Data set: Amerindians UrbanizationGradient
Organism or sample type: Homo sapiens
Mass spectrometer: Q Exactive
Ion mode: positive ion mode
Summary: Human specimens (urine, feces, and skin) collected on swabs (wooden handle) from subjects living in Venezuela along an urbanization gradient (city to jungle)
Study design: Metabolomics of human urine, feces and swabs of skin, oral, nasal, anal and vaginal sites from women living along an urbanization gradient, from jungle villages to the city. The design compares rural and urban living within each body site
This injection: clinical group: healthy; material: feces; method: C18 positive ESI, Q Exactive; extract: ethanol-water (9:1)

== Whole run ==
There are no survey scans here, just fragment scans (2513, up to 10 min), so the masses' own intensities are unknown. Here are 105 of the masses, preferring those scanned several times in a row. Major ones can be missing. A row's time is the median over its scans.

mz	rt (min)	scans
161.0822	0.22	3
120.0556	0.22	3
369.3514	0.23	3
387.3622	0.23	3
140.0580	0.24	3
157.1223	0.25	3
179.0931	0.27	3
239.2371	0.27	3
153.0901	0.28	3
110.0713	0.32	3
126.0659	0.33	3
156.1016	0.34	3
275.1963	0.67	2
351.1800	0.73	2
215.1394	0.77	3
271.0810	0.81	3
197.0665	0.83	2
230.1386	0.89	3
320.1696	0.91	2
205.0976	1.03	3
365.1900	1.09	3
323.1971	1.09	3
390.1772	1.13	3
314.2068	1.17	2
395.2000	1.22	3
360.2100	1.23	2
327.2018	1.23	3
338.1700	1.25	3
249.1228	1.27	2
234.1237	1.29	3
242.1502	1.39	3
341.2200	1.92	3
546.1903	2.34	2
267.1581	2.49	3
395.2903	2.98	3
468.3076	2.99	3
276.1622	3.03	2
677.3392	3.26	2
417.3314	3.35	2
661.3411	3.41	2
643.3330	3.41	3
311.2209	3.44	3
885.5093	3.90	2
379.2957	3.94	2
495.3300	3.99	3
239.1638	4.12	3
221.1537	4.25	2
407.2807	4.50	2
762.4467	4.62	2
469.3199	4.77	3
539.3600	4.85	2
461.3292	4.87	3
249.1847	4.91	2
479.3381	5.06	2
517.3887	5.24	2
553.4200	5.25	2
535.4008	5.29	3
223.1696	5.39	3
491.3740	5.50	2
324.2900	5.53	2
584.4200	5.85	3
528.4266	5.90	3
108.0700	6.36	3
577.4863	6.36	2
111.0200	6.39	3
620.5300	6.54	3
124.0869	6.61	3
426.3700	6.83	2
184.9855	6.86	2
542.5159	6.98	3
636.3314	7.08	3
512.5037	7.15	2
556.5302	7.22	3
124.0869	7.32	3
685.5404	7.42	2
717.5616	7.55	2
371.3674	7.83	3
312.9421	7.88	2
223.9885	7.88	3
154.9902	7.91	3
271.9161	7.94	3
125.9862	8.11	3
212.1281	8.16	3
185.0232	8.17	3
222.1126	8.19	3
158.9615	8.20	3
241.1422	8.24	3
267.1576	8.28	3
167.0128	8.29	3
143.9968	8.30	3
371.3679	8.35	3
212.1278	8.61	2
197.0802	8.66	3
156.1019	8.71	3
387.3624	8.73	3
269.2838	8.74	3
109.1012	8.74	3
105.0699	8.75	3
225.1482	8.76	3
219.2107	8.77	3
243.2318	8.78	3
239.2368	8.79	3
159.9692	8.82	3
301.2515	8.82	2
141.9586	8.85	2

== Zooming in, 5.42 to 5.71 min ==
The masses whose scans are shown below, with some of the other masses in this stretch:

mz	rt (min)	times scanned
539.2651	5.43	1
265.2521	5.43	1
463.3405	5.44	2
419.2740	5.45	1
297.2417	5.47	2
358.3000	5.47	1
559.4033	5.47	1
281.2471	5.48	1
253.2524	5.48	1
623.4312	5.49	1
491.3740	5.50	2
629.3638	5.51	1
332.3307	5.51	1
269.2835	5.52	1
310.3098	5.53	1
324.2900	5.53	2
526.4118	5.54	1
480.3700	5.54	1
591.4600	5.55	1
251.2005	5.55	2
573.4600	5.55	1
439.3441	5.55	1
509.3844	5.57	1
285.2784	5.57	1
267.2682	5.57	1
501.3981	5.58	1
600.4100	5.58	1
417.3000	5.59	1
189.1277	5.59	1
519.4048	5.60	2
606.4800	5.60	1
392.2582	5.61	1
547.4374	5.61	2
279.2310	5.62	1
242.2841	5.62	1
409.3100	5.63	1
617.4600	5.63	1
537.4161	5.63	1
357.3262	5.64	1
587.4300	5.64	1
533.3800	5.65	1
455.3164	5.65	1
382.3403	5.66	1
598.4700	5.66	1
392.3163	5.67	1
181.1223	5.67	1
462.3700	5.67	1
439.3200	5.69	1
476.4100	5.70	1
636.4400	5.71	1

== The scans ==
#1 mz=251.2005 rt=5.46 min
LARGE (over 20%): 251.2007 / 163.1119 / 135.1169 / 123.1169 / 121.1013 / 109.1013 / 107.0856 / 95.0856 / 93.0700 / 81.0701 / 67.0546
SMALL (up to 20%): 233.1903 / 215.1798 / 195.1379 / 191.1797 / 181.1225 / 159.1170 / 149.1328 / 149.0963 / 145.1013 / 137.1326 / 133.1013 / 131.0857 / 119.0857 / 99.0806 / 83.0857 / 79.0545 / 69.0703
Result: Ion formula C16H27O2+; adduct and structure open.
Peak assignments: 251.2007 C16H27O2+ precursor | 233.1903 C16H25O+ | 215.1798 C16H23+ | 195.1379 C12H19O2+ | 191.1797 C14H23+ | 181.1225 C11H17O2+ | 163.1119 C11H15O+ | 149.1328 C11H17+ | 149.0963 C10H13O+ | 137.1326 C10H17+ | 135.1169 C10H15+ | 131.0857 C10H11+ | 123.1169 C9H15+ | 119.0857 C9H11+ | 109.1013 C8H13+ | 107.0856 C8H11+ | 99.0806 C6H11O+ | 95.0856 C7H11+ | 93.0700 C7H9+ | 83.0857 C6H11+ | 81.0701 C6H9+ | 79.0545 C6H7+ | 69.0703 C5H9+ | 67.0546 C5H7+

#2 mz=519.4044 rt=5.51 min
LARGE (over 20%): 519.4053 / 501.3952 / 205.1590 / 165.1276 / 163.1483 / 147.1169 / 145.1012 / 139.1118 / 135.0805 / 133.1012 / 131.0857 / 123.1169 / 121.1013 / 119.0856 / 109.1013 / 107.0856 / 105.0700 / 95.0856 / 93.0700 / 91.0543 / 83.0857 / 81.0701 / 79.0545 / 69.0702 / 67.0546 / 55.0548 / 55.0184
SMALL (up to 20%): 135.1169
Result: Best ion formula, uncertain: C32H55O5+.
Peak assignments: 519.4053 C32H55O5+ precursor | 501.3952 C32H53O4+ | 205.1590 C14H21O+ | 165.1276 C11H17O+ | 163.1483 C12H19+ | 147.1169 C11H15+ | 145.1012 C11H13+ | 139.1118 C9H15O+ | 135.1169 C10H15+ | 135.0805 C9H11O+ | 131.0857 C10H11+ | 123.1169 C9H15+ | 119.0856 C9H11+ | 109.1013 C8H13+ | 107.0856 C8H11+ | 105.0700 C8H9+ | 95.0856 C7H11+ | 93.0700 C7H9+ | 91.0543 C7H7+ | 83.0857 C6H11+ | 81.0701 C6H9+ | 79.0545 C6H7+ | 69.0702 C5H9+ | 67.0546 C5H7+ | 55.0548 C4H7+ | 55.0184 C3H3O+

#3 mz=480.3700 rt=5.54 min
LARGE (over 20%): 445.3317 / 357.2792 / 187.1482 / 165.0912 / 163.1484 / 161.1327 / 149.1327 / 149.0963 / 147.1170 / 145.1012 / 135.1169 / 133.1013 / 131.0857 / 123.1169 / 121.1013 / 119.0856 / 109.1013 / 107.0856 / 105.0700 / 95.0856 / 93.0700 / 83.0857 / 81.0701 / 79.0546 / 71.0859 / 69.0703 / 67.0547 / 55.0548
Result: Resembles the [M+NH4]+ spectrum of alisol A 24-acetate (CC(=O)OC(C(O)CC(C)C1=C2CC(O)C3C4(C)CCC(=O)C(C)(C)C4CCC3(C)C2(C)CC1)C(C)(C)O, m/z 550.4102); the precursor differs by -C4H6O. That gives C28H46O5 ([M+NH4]+). Treat the relationship as a lead only.
Peak assignments: 445.3317 C28H45O4+ | 187.1482 C14H19+ | 163.1484 C12H19+ | 161.1327 C12H17+ | 149.1327 C11H17+ | 149.0963 C10H13O+ | 147.1170 C11H15+ | 145.1012 C11H13+ | 135.1169 C10H15+ | 131.0857 C10H11+ | 123.1169 C9H15+ | 119.0856 C9H11+ | 109.1013 C8H13+ | 107.0856 C8H11+ | 105.0700 C8H9+ | 95.0856 C7H11+ | 93.0700 C7H9+ | 81.0701 C6H9+ | 79.0546 C6H7+ | 69.0703 C5H9+ | 67.0547 C5H7+ | 55.0548 C4H7+

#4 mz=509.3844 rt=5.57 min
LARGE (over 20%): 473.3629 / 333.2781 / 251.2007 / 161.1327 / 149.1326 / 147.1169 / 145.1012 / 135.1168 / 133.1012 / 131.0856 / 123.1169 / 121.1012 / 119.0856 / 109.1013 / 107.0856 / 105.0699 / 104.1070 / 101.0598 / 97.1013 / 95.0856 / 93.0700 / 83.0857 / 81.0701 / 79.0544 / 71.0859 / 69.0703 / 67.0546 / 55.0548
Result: Ion C30H53O6+, likely [M+H]+ of C30H52O6; structure open.
Peak assignments: 473.3629 C30H49O4+ | 333.2781 C22H37O2+ | 251.2007 C16H27O2+ | 161.1327 C12H17+ | 149.1326 C11H17+ | 147.1169 C11H15+ | 145.1012 C11H13+ | 135.1168 C10H15+ | 131.0856 C10H11+ | 123.1169 C9H15+ | 119.0856 C9H11+ | 109.1013 C8H13+ | 107.0856 C8H11+ | 105.0699 C8H9+ | 101.0598 C5H9O2+ | 97.1013 C7H13+ | 95.0856 C7H11+ | 93.0700 C7H9+ | 83.0857 C6H11+ | 81.0701 C6H9+ | 79.0544 C6H7+ | 71.0859 C5H11+ | 69.0703 C5H9+ | 67.0546 C5H7+ | 55.0548 C4H7+

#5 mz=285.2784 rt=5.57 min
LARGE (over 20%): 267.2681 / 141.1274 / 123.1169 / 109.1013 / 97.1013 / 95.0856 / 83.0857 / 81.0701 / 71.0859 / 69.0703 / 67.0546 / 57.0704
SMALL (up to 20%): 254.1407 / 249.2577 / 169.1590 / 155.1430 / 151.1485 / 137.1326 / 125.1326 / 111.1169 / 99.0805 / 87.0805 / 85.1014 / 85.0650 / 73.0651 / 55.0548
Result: Ion C18H37O2+, likely [M+H]+ of C18H36O2; structure open.
Peak assignments: 267.2681 C18H35O+ | 249.2577 C18H33+ | 169.1590 C11H21O+ | 151.1485 C11H19+ | 141.1274 C9H17O+ | 137.1326 C10H17+ | 125.1326 C9H17+ | 123.1169 C9H15+ | 111.1169 C8H15+ | 109.1013 C8H13+ | 97.1013 C7H13+ | 95.0856 C7H11+ | 87.0805 C5H11O+ | 85.1014 C6H13+ | 83.0857 C6H11+ | 81.0701 C6H9+ | 73.0651 C4H9O+ | 71.0859 C5H11+ | 69.0703 C5H9+ | 67.0546 C5H7+ | 57.0704 C4H9+ | 55.0548 C4H7+

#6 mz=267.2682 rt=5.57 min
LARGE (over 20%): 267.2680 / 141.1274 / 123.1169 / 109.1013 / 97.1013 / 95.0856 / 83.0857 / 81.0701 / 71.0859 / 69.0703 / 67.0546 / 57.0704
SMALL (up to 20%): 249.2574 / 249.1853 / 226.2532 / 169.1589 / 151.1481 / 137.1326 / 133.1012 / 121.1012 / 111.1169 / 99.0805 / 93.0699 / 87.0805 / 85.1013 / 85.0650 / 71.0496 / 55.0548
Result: Comes out with scan 5, and together they fit one molecule, C18H36O2, as [M+H]+ there and [M+H-H2O]+ here. The ion is then C18H35O+.
Peak assignments: 267.2680 C18H35O+ precursor | 249.2574 C18H33+ | 169.1589 C11H21O+ | 151.1481 C11H19+ | 141.1274 C9H17O+ | 137.1326 C10H17+ | 123.1169 C9H15+ | 111.1169 C8H15+ | 109.1013 C8H13+ | 99.0805 C6H11O+ | 97.1013 C7H13+ | 95.0856 C7H11+ | 93.0699 C7H9+ | 87.0805 C5H11O+ | 85.1013 C6H13+ | 85.0650 C5H9O+ | 83.0857 C6H11+ | 81.0701 C6H9+ | 71.0859 C5H11+ | 71.0496 C4H7O+ | 69.0703 C5H9+ | 67.0546 C5H7+ | 57.0704 C4H9+ | 55.0548 C4H7+

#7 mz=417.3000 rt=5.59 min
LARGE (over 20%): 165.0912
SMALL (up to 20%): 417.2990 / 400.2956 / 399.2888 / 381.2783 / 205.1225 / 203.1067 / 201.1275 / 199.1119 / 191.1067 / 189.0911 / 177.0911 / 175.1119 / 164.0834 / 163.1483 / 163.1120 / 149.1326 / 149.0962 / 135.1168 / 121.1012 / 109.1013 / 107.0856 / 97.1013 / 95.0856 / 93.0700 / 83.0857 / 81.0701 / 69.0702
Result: Ion formula C26H41O4+; adduct and structure open. Likely class: Prenol lipids.
Peak assignments: 417.2990 C26H41O4+ precursor | 399.2888 C26H39O3+ | 205.1225 C13H17O2+ | 203.1067 C13H15O2+ | 199.1119 C14H15O+ | 191.1067 C12H15O2+ | 177.0911 C11H13O2+ | 175.1119 C12H15O+ | 165.0912 C10H13O2+ | 163.1483 C12H19+ | 163.1120 C11H15O+ | 149.0962 C10H13O+ | 135.1168 C10H15+ | 109.1013 C8H13+ | 107.0856 C8H11+ | 95.0856 C7H11+ | 93.0700 C7H9+ | 83.0857 C6H11+ | 81.0701 C6H9+ | 69.0702 C5H9+

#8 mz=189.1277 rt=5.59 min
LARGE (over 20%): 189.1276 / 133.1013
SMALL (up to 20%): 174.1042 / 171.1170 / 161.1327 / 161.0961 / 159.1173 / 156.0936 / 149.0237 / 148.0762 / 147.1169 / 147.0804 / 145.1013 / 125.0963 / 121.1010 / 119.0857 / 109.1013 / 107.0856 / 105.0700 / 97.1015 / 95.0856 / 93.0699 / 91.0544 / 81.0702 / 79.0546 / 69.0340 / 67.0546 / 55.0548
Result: Ion formula C13H17O+; adduct and structure open.
Peak assignments: 189.1276 C13H17O+ precursor | 174.1042 C12H14O+• | 171.1170 C13H15+ | 161.1327 C12H17+ | 161.0961 C11H13O+ | 159.1173 C12H15+ | 156.0936 C12H12+• | 147.1169 C11H15+ | 147.0804 C10H11O+ | 145.1013 C11H13+ | 125.0963 C8H13O+ | 119.0857 C9H11+ | 109.1013 C8H13+ | 107.0856 C8H11+ | 105.0700 C8H9+ | 97.1015 C7H13+ | 95.0856 C7H11+ | 93.0699 C7H9+ | 91.0544 C7H7+ | 81.0702 C6H9+ | 69.0340 C4H5O+ | 67.0546 C5H7+ | 55.0548 C4H7+

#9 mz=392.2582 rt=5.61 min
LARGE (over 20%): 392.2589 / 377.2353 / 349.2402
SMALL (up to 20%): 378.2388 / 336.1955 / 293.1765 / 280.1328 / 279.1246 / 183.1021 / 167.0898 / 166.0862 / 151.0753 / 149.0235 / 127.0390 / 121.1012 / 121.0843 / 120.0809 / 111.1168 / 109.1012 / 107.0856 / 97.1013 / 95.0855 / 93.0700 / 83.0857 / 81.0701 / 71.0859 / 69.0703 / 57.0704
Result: By mass alone: 120.0809 C8H10N+, 111.1168 C8H15+, 109.1012 C8H13+, 107.0856 C8H11+, 97.1013 C7H13+, 95.0855 C7H11+, 93.0700 C7H9+, 83.0857 C6H11+, 81.0701 C6H9+, 71.0859 C5H11+, 69.0703 C5H9+, 57.0704 C4H9+. Often a marker: 120.0809 (phenylalanine immonium); isomers are possible. Tentative formulas, best first: C18H38N3O4S+ 0.18.

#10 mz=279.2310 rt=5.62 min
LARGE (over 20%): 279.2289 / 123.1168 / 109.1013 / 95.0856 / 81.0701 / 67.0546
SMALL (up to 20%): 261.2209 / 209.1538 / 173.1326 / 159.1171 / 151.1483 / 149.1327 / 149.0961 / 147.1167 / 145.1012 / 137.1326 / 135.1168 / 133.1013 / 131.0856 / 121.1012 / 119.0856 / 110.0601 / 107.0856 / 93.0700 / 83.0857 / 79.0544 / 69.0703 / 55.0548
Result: Ion formula C18H31O2+; adduct and structure open.
Peak assignments: 279.2289 C18H31O2+ precursor | 261.2209 C18H29O+ | 209.1538 C13H21O2+ | 151.1483 C11H19+ | 149.1327 C11H17+ | 149.0961 C10H13O+ | 147.1167 C11H15+ | 145.1012 C11H13+ | 137.1326 C10H17+ | 135.1168 C10H15+ | 131.0856 C10H11+ | 123.1168 C9H15+ | 119.0856 C9H11+ | 109.1013 C8H13+ | 107.0856 C8H11+ | 95.0856 C7H11+ | 93.0700 C7H9+ | 83.0857 C6H11+ | 81.0701 C6H9+ | 79.0544 C6H7+ | 69.0703 C5H9+ | 67.0546 C5H7+ | 55.0548 C4H7+

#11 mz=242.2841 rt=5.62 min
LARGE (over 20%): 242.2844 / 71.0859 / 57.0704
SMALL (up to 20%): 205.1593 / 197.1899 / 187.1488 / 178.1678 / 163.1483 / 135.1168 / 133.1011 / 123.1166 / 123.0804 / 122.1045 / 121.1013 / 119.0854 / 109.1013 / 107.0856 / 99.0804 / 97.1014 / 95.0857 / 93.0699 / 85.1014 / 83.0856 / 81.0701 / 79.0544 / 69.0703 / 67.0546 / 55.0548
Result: Ion formula C16H36N+; adduct and structure open. Likely class: Organonitrogen compounds.
Peak assignments: 242.2844 C16H36N+ precursor | 97.1014 C7H13+ | 85.1014 C6H13+ | 83.0856 C6H11+ | 71.0859 C5H11+ | 69.0703 C5H9+ | 57.0704 C4H9+ | 55.0548 C4H7+

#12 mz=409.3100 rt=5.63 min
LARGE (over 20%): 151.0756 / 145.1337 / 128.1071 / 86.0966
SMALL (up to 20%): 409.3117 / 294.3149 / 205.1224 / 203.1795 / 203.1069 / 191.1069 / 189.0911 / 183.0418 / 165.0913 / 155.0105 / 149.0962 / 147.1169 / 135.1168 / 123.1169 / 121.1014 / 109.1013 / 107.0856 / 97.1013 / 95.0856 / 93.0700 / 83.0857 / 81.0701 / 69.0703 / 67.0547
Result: By mass alone: 147.1169 C11H15+, 135.1168 C10H15+, 123.1169 C9H15+, 109.1013 C8H13+, 107.0856 C8H11+, 97.1013 C7H13+, 95.0856 C7H11+, 93.0700 C7H9+, 86.0966 C5H12N+, 83.0857 C6H11+, 81.0701 C6H9+, 69.0703 C5H9+, 67.0547 C5H7+. Often a marker: 86.0966 (leucine or isoleucine immonium); isomers are possible.

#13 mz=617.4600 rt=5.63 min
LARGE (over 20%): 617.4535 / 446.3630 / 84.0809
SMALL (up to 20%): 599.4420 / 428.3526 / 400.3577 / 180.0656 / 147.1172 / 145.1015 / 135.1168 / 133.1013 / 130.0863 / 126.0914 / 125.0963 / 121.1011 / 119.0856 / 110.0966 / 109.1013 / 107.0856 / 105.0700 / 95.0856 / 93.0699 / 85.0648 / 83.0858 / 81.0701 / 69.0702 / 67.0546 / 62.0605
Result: By mass alone: 147.1172 C11H15+, 145.1015 C11H13+, 135.1168 C10H15+, 119.0856 C9H11+, 110.0966 C7H12N+, 109.1013 C8H13+, 107.0856 C8H11+, 105.0700 C8H9+, 95.0856 C7H11+, 93.0699 C7H9+, 84.0809 C5H10N+, 83.0858 C6H11+, 81.0701 C6H9+, 69.0702 C5H9+, 67.0546 C5H7+, 62.0605 C2H8NO+. Often a marker: 84.0809 (lysine or pipecolate immonium); isomers are possible.

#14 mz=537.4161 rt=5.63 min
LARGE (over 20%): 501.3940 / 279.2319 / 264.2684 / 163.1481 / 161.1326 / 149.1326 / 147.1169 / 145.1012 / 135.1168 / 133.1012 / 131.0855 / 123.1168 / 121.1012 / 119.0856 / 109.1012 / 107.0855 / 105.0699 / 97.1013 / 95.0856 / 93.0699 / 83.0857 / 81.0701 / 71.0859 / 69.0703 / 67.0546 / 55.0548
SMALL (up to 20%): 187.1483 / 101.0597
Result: Best ion formula, uncertain: C32H57O6+. This ion alone may not settle the call.
Peak assignments: 501.3940 C32H53O4+ | 279.2319 C18H31O2+ | 187.1483 C14H19+ | 163.1481 C12H19+ | 161.1326 C12H17+ | 149.1326 C11H17+ | 147.1169 C11H15+ | 145.1012 C11H13+ | 135.1168 C10H15+ | 131.0855 C10H11+ | 123.1168 C9H15+ | 119.0856 C9H11+ | 109.1012 C8H13+ | 107.0855 C8H11+ | 105.0699 C8H9+ | 101.0597 C5H9O2+ | 97.1013 C7H13+ | 95.0856 C7H11+ | 93.0699 C7H9+ | 83.0857 C6H11+ | 81.0701 C6H9+ | 71.0859 C5H11+ | 69.0703 C5H9+ | 67.0546 C5H7+ | 55.0548 C4H7+

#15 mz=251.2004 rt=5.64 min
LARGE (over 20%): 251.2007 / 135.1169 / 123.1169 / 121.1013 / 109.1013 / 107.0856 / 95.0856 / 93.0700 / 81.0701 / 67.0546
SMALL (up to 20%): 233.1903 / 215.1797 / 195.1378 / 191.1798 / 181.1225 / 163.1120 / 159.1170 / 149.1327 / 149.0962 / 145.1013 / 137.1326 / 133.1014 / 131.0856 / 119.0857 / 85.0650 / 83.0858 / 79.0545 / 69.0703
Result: Ion formula C16H27O2+; adduct and structure open.
Peak assignments: 251.2007 C16H27O2+ precursor | 233.1903 C16H25O+ | 215.1797 C16H23+ | 195.1378 C12H19O2+ | 191.1798 C14H23+ | 181.1225 C11H17O2+ | 163.1120 C11H15O+ | 149.1327 C11H17+ | 149.0962 C10H13O+ | 137.1326 C10H17+ | 135.1169 C10H15+ | 131.0856 C10H11+ | 123.1169 C9H15+ | 119.0857 C9H11+ | 109.1013 C8H13+ | 107.0856 C8H11+ | 95.0856 C7H11+ | 93.0700 C7H9+ | 85.0650 C5H9O+ | 83.0858 C6H11+ | 81.0701 C6H9+ | 79.0545 C6H7+ | 69.0703 C5H9+ | 67.0546 C5H7+

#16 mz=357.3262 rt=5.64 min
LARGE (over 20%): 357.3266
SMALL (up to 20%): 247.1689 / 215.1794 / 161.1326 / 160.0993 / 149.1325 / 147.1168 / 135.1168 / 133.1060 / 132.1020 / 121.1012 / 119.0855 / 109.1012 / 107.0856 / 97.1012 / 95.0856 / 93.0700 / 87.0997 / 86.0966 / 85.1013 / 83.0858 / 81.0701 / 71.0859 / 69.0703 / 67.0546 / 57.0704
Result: Best ion formula, uncertain: C24H41N2+.
Peak assignments: 357.3266 C24H41N2+ precursor | 215.1794 C16H23+ | 149.1325 C11H17+ | 147.1168 C11H15+ | 135.1168 C10H15+ | 109.1012 C8H13+ | 97.1012 C7H13+ | 95.0856 C7H11+ | 86.0966 C5H12N+ | 83.0858 C6H11+ | 81.0701 C6H9+ | 71.0859 C5H11+ | 69.0703 C5H9+ | 57.0704 C4H9+

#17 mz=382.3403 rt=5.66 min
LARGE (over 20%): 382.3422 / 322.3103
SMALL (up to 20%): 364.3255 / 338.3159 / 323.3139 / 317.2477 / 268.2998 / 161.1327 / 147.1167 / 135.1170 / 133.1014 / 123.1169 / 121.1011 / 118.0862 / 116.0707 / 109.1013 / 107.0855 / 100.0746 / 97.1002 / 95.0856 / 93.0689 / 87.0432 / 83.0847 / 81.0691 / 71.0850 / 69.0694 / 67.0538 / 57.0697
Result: By mass alone: 147.1167 C11H15+, 135.1170 C10H15+, 116.0707 C5H10NO2+, 109.1013 C8H13+, 107.0855 C8H11+, 97.1002 C7H13+, 95.0856 C7H11+, 87.0432 C4H7O2+, 83.0847 C6H11+, 81.0691 C6H9+, 71.0850 C5H11+, 69.0694 C5H9+.

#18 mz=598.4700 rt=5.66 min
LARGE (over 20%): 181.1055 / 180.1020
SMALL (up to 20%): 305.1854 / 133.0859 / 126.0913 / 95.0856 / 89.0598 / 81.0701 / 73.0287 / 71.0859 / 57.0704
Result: By mass alone: 89.0598 C4H9O2+, 73.0287 C3H5O2+.

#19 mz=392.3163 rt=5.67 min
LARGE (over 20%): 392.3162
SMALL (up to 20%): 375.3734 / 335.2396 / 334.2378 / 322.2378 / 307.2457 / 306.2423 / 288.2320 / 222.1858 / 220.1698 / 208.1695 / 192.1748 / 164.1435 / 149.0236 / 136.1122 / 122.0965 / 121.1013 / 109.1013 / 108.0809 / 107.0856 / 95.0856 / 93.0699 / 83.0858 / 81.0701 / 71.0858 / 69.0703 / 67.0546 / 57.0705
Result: Ion formula C24H42NO3+; adduct and structure open.
Peak assignments: 392.3162 C24H42NO3+ precursor | 334.2378 C20H32NO3+ | 322.2378 C19H32NO3+ | 306.2423 C19H32NO2+ | 288.2320 C19H30NO+ | 222.1858 C14H24NO+ | 220.1698 C14H22NO+ | 208.1695 C13H22NO+ | 192.1748 C13H22N+ | 164.1435 C11H18N+ | 149.0236 C8H5O3+ | 136.1122 C9H14N+ | 122.0965 C8H12N+ | 109.1013 C8H13+ | 108.0809 C7H10N+ | 107.0856 C8H11+ | 95.0856 C7H11+ | 93.0699 C7H9+ | 83.0858 C6H11+ | 81.0701 C6H9+ | 71.0858 C5H11+ | 69.0703 C5H9+ | 67.0546 C5H7+ | 57.0705 C4H9+

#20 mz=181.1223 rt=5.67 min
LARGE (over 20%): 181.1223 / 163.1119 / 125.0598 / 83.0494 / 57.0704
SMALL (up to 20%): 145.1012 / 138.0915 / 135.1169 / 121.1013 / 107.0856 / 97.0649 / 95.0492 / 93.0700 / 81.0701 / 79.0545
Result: Ion formula C11H17O2+; adduct and structure open.
Peak assignments: 181.1223 C11H17O2+ precursor | 163.1119 C11H15O+ | 145.1012 C11H13+ | 135.1169 C10H15+ | 125.0598 C7H9O2+ | 107.0856 C8H11+ | 97.0649 C6H9O+ | 95.0492 C6H7O+ | 83.0494 C5H7O+ | 81.0701 C6H9+ | 57.0704 C4H9+

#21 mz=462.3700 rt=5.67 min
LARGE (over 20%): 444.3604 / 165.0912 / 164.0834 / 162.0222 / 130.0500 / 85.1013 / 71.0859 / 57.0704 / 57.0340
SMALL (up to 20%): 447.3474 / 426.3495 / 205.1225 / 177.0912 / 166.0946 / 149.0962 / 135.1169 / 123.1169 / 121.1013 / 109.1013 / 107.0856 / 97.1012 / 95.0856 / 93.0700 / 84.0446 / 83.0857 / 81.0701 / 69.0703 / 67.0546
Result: Best ion formula, uncertain: C25H53NO4P+.
Peak assignments: 444.3604 C25H51NO3P+ | 149.0962 C10H13O+ | 135.1169 C10H15+ | 123.1169 C9H15+ | 109.1013 C8H13+ | 107.0856 C8H11+ | 97.1012 C7H13+ | 95.0856 C7H11+ | 93.0700 C7H9+ | 85.1013 C6H13+ | 84.0446 C4H6NO+ | 83.0857 C6H11+ | 81.0701 C6H9+ | 71.0859 C5H11+ | 69.0703 C5H9+ | 67.0546 C5H7+ | 57.0704 C4H9+ | 57.0340 C3H5O+

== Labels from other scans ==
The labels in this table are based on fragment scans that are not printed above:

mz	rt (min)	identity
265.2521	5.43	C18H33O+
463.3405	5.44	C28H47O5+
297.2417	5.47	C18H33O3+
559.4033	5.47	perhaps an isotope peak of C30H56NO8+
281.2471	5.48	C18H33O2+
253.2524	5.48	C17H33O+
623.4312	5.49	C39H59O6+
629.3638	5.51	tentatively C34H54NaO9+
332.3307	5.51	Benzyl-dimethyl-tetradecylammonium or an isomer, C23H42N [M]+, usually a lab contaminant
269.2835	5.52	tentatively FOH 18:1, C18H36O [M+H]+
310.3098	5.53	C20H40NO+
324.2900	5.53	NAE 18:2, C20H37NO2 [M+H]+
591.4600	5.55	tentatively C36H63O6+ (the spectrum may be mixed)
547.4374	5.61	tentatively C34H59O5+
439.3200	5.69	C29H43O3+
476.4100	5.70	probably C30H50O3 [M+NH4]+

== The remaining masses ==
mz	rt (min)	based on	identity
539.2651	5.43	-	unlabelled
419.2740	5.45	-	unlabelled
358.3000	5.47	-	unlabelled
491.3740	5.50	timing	probably [M+H-H2O]+ of the molecule that gives 509.3844 (C30H52O6)
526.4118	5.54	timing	probably [M+NH4]+ of the molecule that gives 509.3844 (C30H52O6)
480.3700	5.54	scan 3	probably C28H46O5 [M+NH4]+
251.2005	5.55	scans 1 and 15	C16H27O2+
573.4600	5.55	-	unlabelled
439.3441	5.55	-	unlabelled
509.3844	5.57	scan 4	probably C30H52O6 [M+H]+
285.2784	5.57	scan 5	probably C18H36O2 [M+H]+
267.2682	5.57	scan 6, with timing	probably [M+H-H2O]+ of the molecule that gives 285.2784 (C18H36O2)
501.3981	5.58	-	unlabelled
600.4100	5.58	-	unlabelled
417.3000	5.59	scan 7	C26H41O4+
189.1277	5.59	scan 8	C13H17O+
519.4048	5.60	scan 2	tentatively C32H55O5+
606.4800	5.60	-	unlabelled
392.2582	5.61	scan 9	unlabelled
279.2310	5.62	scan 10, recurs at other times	C18H31O2+ (perhaps background, or a peak's tail)
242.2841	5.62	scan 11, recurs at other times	C16H36N+ (perhaps background, or a peak's tail)
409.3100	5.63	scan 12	unlabelled
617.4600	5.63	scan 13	unlabelled
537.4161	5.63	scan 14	tentatively C32H57O6+
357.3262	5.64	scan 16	tentatively C24H41N2+
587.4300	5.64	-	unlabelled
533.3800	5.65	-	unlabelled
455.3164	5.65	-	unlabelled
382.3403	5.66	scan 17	unlabelled
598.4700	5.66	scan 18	unlabelled
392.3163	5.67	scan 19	C24H42NO3+
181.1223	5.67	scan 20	C11H17O2+
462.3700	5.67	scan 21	tentatively C25H53NO4P+
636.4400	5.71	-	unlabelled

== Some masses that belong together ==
- At 5.57 min, 3 masses probably come from one molecule, C30H52O6: 509.3844 [M+H]+, 526.4118 [M+NH4]+ and 491.3740 [M+H-H2O]+.
- At 5.57 min, 2 masses probably come from one molecule, C18H36O2: 285.2784 [M+H]+ and 267.2682 [M+H-H2O]+.